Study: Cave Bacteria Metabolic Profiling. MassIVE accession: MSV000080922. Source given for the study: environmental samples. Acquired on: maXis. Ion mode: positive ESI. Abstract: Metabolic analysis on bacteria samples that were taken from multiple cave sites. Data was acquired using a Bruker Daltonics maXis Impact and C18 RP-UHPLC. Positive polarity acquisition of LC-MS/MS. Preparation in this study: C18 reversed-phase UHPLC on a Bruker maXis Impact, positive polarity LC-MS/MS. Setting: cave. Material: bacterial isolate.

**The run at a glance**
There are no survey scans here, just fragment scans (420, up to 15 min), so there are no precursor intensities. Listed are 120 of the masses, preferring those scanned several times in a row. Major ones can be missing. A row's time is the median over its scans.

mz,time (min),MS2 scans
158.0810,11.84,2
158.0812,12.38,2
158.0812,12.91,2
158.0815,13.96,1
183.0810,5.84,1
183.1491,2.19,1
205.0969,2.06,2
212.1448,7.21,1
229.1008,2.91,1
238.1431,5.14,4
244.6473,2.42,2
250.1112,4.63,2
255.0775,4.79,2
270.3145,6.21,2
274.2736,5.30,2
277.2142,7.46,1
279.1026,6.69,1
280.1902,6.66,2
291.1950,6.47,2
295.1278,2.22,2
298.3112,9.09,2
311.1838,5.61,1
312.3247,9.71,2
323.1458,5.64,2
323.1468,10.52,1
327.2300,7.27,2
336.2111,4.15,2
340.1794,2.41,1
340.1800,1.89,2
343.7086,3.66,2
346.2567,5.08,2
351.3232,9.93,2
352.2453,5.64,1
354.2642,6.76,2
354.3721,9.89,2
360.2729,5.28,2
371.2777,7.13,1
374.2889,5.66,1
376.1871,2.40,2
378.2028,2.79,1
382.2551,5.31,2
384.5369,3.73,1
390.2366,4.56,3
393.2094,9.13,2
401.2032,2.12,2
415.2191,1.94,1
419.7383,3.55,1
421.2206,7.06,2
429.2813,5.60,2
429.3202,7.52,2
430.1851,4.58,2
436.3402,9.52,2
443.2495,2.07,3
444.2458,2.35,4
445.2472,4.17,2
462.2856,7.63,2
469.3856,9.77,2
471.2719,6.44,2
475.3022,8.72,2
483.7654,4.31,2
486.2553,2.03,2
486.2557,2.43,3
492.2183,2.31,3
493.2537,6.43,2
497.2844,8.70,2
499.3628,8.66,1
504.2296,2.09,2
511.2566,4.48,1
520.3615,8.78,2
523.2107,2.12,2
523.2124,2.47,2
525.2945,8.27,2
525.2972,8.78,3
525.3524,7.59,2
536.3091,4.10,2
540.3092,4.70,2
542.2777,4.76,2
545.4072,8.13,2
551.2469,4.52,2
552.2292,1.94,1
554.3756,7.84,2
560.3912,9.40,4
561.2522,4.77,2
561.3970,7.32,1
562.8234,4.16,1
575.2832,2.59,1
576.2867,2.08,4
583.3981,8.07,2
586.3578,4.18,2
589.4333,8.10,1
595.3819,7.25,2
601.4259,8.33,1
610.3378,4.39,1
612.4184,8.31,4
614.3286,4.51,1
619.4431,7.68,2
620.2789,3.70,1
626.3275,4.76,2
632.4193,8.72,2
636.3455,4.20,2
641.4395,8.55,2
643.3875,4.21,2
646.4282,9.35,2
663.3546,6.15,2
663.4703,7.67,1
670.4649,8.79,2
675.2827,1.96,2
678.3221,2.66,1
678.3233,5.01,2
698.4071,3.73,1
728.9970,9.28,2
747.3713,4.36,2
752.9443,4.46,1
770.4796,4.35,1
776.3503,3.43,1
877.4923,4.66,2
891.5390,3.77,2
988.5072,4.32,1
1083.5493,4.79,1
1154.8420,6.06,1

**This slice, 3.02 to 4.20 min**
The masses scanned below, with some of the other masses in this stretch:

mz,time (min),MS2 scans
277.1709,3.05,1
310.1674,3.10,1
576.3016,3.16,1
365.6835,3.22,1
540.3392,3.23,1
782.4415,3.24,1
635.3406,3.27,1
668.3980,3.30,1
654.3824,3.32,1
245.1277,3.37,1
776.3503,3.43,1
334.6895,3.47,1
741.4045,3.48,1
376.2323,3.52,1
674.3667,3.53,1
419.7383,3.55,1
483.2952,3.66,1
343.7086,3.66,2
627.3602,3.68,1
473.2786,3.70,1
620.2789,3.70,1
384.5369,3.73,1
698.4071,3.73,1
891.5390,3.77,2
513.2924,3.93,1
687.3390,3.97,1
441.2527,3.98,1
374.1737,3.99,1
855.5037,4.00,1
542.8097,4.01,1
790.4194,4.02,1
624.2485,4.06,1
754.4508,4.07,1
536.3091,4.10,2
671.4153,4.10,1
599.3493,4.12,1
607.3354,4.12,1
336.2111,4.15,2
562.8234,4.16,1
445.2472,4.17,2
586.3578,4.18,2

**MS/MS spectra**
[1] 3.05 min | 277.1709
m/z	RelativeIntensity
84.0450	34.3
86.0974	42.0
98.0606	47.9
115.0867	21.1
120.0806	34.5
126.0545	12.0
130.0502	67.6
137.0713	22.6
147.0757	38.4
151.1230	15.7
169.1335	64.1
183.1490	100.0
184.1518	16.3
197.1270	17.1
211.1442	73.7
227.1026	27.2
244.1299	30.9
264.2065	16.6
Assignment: By mass alone: 115.0867 C5H11N2O+, 86.0974 C5H12N+, 84.0450 C4H6NO+. Often a marker: 86.0974 (leucine or isoleucine immonium), 84.0450 (glutamate or glutamine fragment); isomers are possible. No formula scored well. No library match.

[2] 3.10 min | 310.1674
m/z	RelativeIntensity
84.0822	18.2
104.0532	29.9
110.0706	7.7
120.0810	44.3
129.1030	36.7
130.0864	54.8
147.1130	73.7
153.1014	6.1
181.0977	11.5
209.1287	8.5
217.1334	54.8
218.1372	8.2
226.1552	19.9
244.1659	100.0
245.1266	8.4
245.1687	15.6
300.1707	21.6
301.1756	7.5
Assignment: By mass alone: 84.0822 C5H10N+. Often a marker: 84.0822 (lysine or pipecolate immonium); isomers are possible. No formula scored well. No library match.

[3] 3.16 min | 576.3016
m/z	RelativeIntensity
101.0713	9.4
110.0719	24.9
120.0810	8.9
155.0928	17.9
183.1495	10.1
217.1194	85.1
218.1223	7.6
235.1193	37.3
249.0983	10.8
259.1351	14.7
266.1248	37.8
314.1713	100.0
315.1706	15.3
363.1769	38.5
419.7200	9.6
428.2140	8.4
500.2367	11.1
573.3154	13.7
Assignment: Tentative composition C26H43N5NaO8+. This ion alone may not settle the call. (p = 0.68).
Annotated peaks:
  101.0713 = C4H9N2O+
  110.0719 = C5H8N3+
  120.0810 = C8H10N+
  155.0928 = C6H11N4O+
  183.1495 = C10H19N2O+
  500.2367 = C24H35N3NaO7+ (loss of C2H8N2O)

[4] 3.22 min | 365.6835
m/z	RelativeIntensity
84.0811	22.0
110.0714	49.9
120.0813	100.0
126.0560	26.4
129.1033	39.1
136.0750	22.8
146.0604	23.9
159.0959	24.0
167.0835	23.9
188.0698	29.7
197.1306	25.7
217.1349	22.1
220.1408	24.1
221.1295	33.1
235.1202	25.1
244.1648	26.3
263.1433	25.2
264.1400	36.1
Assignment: By mass alone: 84.0811 C5H10N+. Often a marker: 84.0811 (lysine or pipecolate immonium); isomers are possible. No formula scored well. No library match.

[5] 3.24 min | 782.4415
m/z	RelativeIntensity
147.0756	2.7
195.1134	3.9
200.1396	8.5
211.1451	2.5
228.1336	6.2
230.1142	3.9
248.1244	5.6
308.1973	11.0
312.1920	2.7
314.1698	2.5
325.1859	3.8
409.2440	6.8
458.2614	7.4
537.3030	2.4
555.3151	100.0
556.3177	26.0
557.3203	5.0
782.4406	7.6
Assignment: [M+H]+ of C35H59N9O11; a weak lead is CCC(C)C(NC(=O)C(N)CC(N)=O)C(=O)N1CCCC1C(=O)N1CCCC1C(=O)NC(CC(C)C)C(=O)NC(C(=O)NC(CCC(N)=O)C(=O)O)C(C)O or something close to it. (p = 0.52). Likely class: Polypeptides.
Possible structures for C35H59N9O11 [M+H]+ (probability):
  CCC(C)C(NC(=O)C(N)CC(N)=O)C(=O)N1CCCC1C(=O)N1CCCC1C(=O)NC(CC(C)C)C(=O)NC(C(=O)NC(CCC(N)=O)C(=O)O)C(C)O: 26%
  something else: 74%
Annotated peaks:
  200.1396 = C9H18N3O2+
  782.4406 = C35H60N9O11+ (precursor)

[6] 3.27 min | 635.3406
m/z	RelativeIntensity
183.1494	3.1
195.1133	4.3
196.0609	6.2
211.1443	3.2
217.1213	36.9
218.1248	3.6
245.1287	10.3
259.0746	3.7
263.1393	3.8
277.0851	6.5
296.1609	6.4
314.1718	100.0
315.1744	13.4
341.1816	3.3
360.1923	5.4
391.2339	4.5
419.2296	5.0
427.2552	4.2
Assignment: Likely formula C30H46N6O9 ([M+H]+, ion C30H47N6O9+). (p = 0.76).
Possible structures for C30H46N6O9 [M+H]+ (probability):
  CC(C)CC(NC(=O)C1CCCN1C(=O)C1CCC(=O)N1)C(=O)N1CCCC1C(=O)N1CCCC1C(=O)NC(C(=O)O)C(C)O (in silico): 10%
  CCC(C)C(NC(=O)C1CCCN1C(=O)C1CCC(=O)N1)C(=O)N1CCCC1C(=O)N1CCCC1C(=O)NC(C(=O)O)C(C)O (in silico): 3%
  something else: 87%
Annotated peaks:
  195.1133 = C10H15N2O2+
  245.1287 = C14H17N2O2+
  296.1609 = C14H22N3O4+

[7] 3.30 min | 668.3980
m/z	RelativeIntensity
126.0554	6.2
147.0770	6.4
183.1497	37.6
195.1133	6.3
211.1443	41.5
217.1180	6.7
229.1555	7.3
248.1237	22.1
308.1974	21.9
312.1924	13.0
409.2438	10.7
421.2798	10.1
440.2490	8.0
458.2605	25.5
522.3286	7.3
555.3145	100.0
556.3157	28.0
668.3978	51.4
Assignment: [M+H]+ of C31H53N7O9; a weak lead is CCC(C)C(N)C(=O)N1CCCC1C(=O)N1CCCC1C(=O)NC(CC(C)C)C(=O)NC(C(=O)NC(CCC(N)=O)C(=O)O)C(C)O or something close to it. (p = 0.52). Likely class: Polypeptides.
Possible structures for C31H53N7O9 [M+H]+ (probability):
  CCC(C)C(N)C(=O)N1CCCC1C(=O)N1CCCC1C(=O)NC(CC(C)C)C(=O)NC(C(=O)NC(CCC(N)=O)C(=O)O)C(C)O: 24%
  something else: 76%
Annotated peaks:
  126.0554 = C6H8NO2+
  147.0770 = C5H11N2O3+
  183.1497 = C10H19N2O+
  195.1133 = C10H15N2O2+
  211.1443 = C11H19N2O2+
  229.1555 = C11H21N2O3+
  308.1974 = C16H26N3O3+
  668.3978 = C31H54N7O9+ (precursor)

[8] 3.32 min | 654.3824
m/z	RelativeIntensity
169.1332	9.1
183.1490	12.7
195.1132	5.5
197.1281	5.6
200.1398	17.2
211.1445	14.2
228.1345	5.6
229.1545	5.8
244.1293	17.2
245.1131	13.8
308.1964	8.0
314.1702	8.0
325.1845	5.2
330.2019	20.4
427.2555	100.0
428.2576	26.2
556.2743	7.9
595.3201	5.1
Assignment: [M+H]+ of C30H51N7O9; a weak lead is CCC(C)C(NC(=O)C(N)CC(N)=O)C(=O)N1CCCC1C(=O)N1CCCC1C(=O)NC(CC(C)C)C(=O)NC(C(=O)O)C(C)O or something close to it. (p = 0.52). Likely class: Polypeptides.
Possible structures for C30H51N7O9 [M+H]+ (probability):
  CCC(C)C(NC(=O)C(N)CC(N)=O)C(=O)N1CCCC1C(=O)N1CCCC1C(=O)NC(CC(C)C)C(=O)NC(C(=O)O)C(C)O: 37%
  CC(C)CC(NC(=O)C1CCCN1C(=O)C1CCCN1C(=O)C(CC(C)C)NC(=O)C(N)CC(N)=O)C(=O)NC(C(=O)O)C(C)O: 6%
  something else: 57%
Annotated peaks:
  169.1332 = C9H17N2O+
  183.1490 = C10H19N2O+
  195.1132 = C10H15N2O2+
  197.1281 = C10H17N2O2+
  200.1398 = C9H18N3O2+
  211.1445 = C11H19N2O2+
  228.1345 = C10H18N3O3+
  229.1545 = C11H21N2O3+
  556.2743 = C23H38N7O9+ (loss of C7H14)

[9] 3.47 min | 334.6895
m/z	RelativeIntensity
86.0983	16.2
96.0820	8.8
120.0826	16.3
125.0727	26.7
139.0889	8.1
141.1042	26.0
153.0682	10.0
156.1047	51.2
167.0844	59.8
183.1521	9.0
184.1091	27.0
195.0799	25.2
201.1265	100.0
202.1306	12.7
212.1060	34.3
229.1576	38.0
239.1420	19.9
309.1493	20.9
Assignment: By mass alone: 125.0727 C6H9N2O+, 96.0820 C6H10N+, 86.0983 C5H12N+. Often a marker: 86.0983 (leucine or isoleucine immonium); isomers are possible. No formula scored well. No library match.

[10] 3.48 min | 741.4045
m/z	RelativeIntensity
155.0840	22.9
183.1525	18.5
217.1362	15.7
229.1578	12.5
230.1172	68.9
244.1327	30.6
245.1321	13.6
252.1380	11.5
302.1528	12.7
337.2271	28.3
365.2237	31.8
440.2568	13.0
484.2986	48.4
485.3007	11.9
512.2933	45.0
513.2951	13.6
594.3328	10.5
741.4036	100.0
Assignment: Tentative formulas, best first: C39H57N4O10+ 0.11; C33H61N2O16+ 0.09. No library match.

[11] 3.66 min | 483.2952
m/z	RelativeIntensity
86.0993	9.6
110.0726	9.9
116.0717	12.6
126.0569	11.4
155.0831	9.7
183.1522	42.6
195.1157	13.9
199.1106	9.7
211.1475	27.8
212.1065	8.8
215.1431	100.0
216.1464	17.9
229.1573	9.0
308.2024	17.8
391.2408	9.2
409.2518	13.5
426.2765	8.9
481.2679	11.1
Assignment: By mass alone: 126.0569 C6H8NO2+, 116.0717 C5H10NO2+. No formula scored well. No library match.

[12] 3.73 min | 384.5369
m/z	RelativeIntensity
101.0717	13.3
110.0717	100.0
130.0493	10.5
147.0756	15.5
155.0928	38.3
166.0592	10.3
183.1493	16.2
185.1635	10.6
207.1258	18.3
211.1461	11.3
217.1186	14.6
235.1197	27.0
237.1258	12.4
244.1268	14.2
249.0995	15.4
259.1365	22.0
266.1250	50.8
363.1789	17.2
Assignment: By mass alone: 101.0717 C4H9N2O+. No formula scored well. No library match.

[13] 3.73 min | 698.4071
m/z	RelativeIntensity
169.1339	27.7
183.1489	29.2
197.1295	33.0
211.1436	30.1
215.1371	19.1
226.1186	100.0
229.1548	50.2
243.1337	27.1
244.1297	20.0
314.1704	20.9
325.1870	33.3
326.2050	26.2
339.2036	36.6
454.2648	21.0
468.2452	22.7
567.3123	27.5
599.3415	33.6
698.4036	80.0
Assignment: Likely formula C32H55N7O10 ([M+H]+, ion C32H56N7O10+). This scan alone may not settle the call. (p = 0.79).
Annotated peaks:
  169.1339 = C9H17N2O+
  183.1489 = C10H19N2O+
  197.1295 = C10H17N2O2+
  211.1436 = C11H19N2O2+
  226.1186 = C10H16N3O3+
  229.1548 = C11H21N2O3+
  599.3415 = C27H47N6O9+ (loss of C5H9NO)
  698.4036 = C32H56N7O10+ (precursor)

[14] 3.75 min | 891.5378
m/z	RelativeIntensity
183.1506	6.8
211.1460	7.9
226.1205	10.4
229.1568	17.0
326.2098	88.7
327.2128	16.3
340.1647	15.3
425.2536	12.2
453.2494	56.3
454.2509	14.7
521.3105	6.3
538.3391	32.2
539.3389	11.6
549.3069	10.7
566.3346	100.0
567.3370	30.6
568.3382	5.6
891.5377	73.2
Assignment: Tentative composition C42H71N10O11+. This scan alone may not settle the call. (p = 0.70).
Annotated peaks:
  183.1506 = C10H19N2O+
  891.5377 = C42H71N10O11+ (precursor)

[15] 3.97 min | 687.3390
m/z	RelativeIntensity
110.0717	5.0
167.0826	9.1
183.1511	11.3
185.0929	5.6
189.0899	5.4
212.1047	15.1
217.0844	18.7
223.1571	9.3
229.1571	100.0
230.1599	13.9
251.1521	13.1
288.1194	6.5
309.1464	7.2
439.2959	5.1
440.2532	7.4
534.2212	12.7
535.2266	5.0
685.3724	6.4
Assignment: Tentative formulas, best first: C39H51N4O3S2+ 0.18. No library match.

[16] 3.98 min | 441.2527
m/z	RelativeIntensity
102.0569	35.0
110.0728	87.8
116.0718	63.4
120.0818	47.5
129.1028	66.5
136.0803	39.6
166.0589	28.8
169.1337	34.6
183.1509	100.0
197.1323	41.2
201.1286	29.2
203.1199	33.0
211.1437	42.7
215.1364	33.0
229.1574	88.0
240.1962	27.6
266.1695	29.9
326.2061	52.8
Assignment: By mass alone: 116.0718 C5H10NO2+, 102.0569 C4H8NO2+. No formula scored well. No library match.

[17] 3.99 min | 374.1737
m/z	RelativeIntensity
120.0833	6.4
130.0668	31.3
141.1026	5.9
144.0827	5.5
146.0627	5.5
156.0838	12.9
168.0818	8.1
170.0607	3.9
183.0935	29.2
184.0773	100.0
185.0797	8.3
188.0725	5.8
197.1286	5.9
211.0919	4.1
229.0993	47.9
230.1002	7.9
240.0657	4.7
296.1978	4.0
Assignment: Tentative formulas, best first: C16H28N3O5S+ 0.12. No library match.

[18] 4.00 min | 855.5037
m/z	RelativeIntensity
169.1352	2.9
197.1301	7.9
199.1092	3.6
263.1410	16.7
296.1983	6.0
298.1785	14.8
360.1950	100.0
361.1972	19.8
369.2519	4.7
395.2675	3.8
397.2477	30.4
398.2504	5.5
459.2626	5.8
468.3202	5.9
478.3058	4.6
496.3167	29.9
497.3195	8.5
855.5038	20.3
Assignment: Tentative composition C43H67N8O10+. This scan alone may not settle the call. (p = 0.68).
Possible structures for C43H66N8O10 [M+H]+ (probability):
  CC(C)C(NC(=O)C(NC(=O)C1CCCN1C(=O)C(N)C(C)O)C(C)C)C(=O)NC(C(=O)N1CCCC1C(=O)N1CCCC1C(=O)NC(Cc1ccccc1)C(=O)O)C(C)C: 10%
  something else: 90%
Annotated peaks:
  197.1301 = C10H17N2O2+
  855.5038 = C43H67N8O10+ (precursor)

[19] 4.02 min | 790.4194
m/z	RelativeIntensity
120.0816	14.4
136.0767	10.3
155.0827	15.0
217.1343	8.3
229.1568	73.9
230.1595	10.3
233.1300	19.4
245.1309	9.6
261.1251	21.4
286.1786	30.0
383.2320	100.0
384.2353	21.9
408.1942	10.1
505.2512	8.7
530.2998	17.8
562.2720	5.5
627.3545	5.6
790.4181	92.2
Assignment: [M+H]+ of C41H55N7O9; a weak lead is CCC(C)C(NC(=O)C1CCCN1C(=O)CNC(=O)C1CCCN1C(=O)C(Cc1ccccc1)NC(=O)C1CCCN1C(=O)C(N)Cc1ccc(O)cc1)C(=O)O or something close to it. This scan alone may not settle the call. (p = 0.59).
Annotated peaks:
  120.0816 = C8H10N+
  136.0767 = C8H10NO+
  155.0827 = C7H11N2O2+
  217.1343 = C13H17N2O+
  790.4181 = C41H56N7O9+ (precursor)

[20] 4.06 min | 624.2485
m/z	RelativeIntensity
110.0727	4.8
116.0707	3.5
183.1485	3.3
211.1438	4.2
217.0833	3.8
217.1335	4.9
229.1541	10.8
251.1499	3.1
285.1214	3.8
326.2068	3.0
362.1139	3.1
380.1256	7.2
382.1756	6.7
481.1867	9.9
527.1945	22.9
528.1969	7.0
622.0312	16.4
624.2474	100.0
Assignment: Likely formula C29H39N5O7S ([M+Na]+, ion C29H39N5NaO7S+). This scan alone may not settle the call. (p = 0.90).
Annotated peaks:
  116.0707 = C5H10NO2+
  624.2474 = C29H39N5NaO7S+ (precursor)

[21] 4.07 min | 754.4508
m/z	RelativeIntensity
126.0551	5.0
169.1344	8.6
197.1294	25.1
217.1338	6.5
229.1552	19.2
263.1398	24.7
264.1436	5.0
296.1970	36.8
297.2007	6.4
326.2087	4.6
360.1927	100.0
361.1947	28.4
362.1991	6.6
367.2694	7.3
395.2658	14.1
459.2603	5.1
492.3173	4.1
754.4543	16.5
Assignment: Likely formula C39H59N7O8 ([M+H]+, ion C39H60N7O8+). (p = 0.87).
Possible structures for C39H59N7O8 [M+H]+ (probability):
  CC(C)C(N)C(=O)N1CCCC1C(=O)NC(C(=O)NC(C(=O)N1CCCC1C(=O)N1CCCC1C(=O)NC(Cc1ccccc1)C(=O)O)C(C)C)C(C)C (in silico): 12%
  something else: 88%
Annotated peaks:
  126.0551 = C6H8NO2+
  169.1344 = C9H17N2O+
  197.1294 = C10H17N2O2+
  217.1338 = C13H17N2O+
  229.1552 = C11H21N2O3+
  263.1398 = C14H19N2O3+
  296.1970 = C15H26N3O3+
  754.4543 = C39H60N7O8+ (precursor)

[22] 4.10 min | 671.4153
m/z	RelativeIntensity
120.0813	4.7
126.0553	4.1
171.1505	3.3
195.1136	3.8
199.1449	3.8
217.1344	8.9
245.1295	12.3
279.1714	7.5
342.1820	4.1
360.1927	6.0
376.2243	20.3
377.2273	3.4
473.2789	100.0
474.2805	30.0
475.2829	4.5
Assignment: [M+H]+ of C35H54N6O7; a weak lead is CC(C)CC(NC(=O)C(Cc1ccccc1)NC(=O)C1CCCN1C(=O)C1CCCN1C(=O)C(NC(=O)C(N)C(C)C)C(C)C)C(=O)O or something close to it. (p = 0.58). Likely class: Polypeptides.
Annotated peaks:
  120.0813 = C8H10N+
  126.0553 = C6H8NO2+
  217.1344 = C13H17N2O+
  245.1295 = C14H17N2O2+
  473.2789 = C25H37N4O5+

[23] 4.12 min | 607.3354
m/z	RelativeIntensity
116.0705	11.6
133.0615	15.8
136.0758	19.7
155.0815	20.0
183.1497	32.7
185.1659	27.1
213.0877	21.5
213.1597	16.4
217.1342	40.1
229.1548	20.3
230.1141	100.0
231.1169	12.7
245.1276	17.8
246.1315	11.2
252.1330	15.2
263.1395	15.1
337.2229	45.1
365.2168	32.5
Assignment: By mass alone: 116.0705 C5H10NO2+. No formula scored well. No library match.

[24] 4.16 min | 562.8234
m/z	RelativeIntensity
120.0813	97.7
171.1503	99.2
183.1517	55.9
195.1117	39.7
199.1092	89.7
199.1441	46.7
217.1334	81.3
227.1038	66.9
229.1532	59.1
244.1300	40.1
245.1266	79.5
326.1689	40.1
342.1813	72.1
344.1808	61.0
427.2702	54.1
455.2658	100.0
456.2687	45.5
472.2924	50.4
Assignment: No formula scored well. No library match.

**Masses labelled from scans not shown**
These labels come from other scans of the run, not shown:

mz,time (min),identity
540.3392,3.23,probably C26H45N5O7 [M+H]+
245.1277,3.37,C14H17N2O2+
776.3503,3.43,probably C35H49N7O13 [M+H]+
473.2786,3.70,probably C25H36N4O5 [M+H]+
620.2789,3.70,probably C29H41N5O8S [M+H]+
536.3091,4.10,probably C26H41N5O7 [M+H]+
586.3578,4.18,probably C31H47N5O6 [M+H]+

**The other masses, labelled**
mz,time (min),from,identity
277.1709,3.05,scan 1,no label
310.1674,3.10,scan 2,no label
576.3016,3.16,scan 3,tentatively C26H43N5NaO8+
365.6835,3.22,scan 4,no label
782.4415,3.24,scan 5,"tentatively CCC(C)C(NC(=O)C(N)CC(N)=O)C(=O)N1CCCC1C(=O)N1CCCC1C(=O)NC(CC(C)C)C(=O)NC(C(=O)NC(CCC(N)=O)C(=O)O)C(C)O or an isomer, C35H59N9O11 [M+H]+"
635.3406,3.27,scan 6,probably C30H46N6O9 [M+H]+
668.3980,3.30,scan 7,"tentatively CCC(C)C(N)C(=O)N1CCCC1C(=O)N1CCCC1C(=O)NC(CC(C)C)C(=O)NC(C(=O)NC(CCC(N)=O)C(=O)O)C(C)O or an isomer, C31H53N7O9 [M+H]+"
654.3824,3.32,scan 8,"tentatively CCC(C)C(NC(=O)C(N)CC(N)=O)C(=O)N1CCCC1C(=O)N1CCCC1C(=O)NC(CC(C)C)C(=O)NC(C(=O)O)C(C)O or an isomer, C30H51N7O9 [M+H]+"
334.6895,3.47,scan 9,no label
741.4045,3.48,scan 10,no label
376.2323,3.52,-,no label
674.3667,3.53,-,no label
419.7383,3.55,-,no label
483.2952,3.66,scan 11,no label
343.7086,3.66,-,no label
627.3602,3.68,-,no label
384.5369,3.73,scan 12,no label
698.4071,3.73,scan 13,probably C32H55N7O10 [M+H]+
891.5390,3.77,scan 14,tentatively C42H71N10O11+
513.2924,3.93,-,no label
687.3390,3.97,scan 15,no label
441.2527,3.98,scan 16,no label
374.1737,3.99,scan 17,no label
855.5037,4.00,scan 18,tentatively C43H67N8O10+
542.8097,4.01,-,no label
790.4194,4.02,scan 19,"tentatively CCC(C)C(NC(=O)C1CCCN1C(=O)CNC(=O)C1CCCN1C(=O)C(Cc1ccccc1)NC(=O)C1CCCN1C(=O)C(N)Cc1ccc(O)cc1)C(=O)O or an isomer, C41H55N7O9 [M+H]+"
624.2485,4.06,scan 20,probably C29H39N5O7S [M+Na]+
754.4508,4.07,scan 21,probably C39H59N7O8 [M+H]+
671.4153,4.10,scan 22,"tentatively CC(C)CC(NC(=O)C(Cc1ccccc1)NC(=O)C1CCCN1C(=O)C1CCCN1C(=O)C(NC(=O)C(N)C(C)C)C(C)C)C(=O)O or an isomer, C35H54N6O7 [M+H]+"
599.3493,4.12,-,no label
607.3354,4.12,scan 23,no label
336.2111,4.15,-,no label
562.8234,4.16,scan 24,no label
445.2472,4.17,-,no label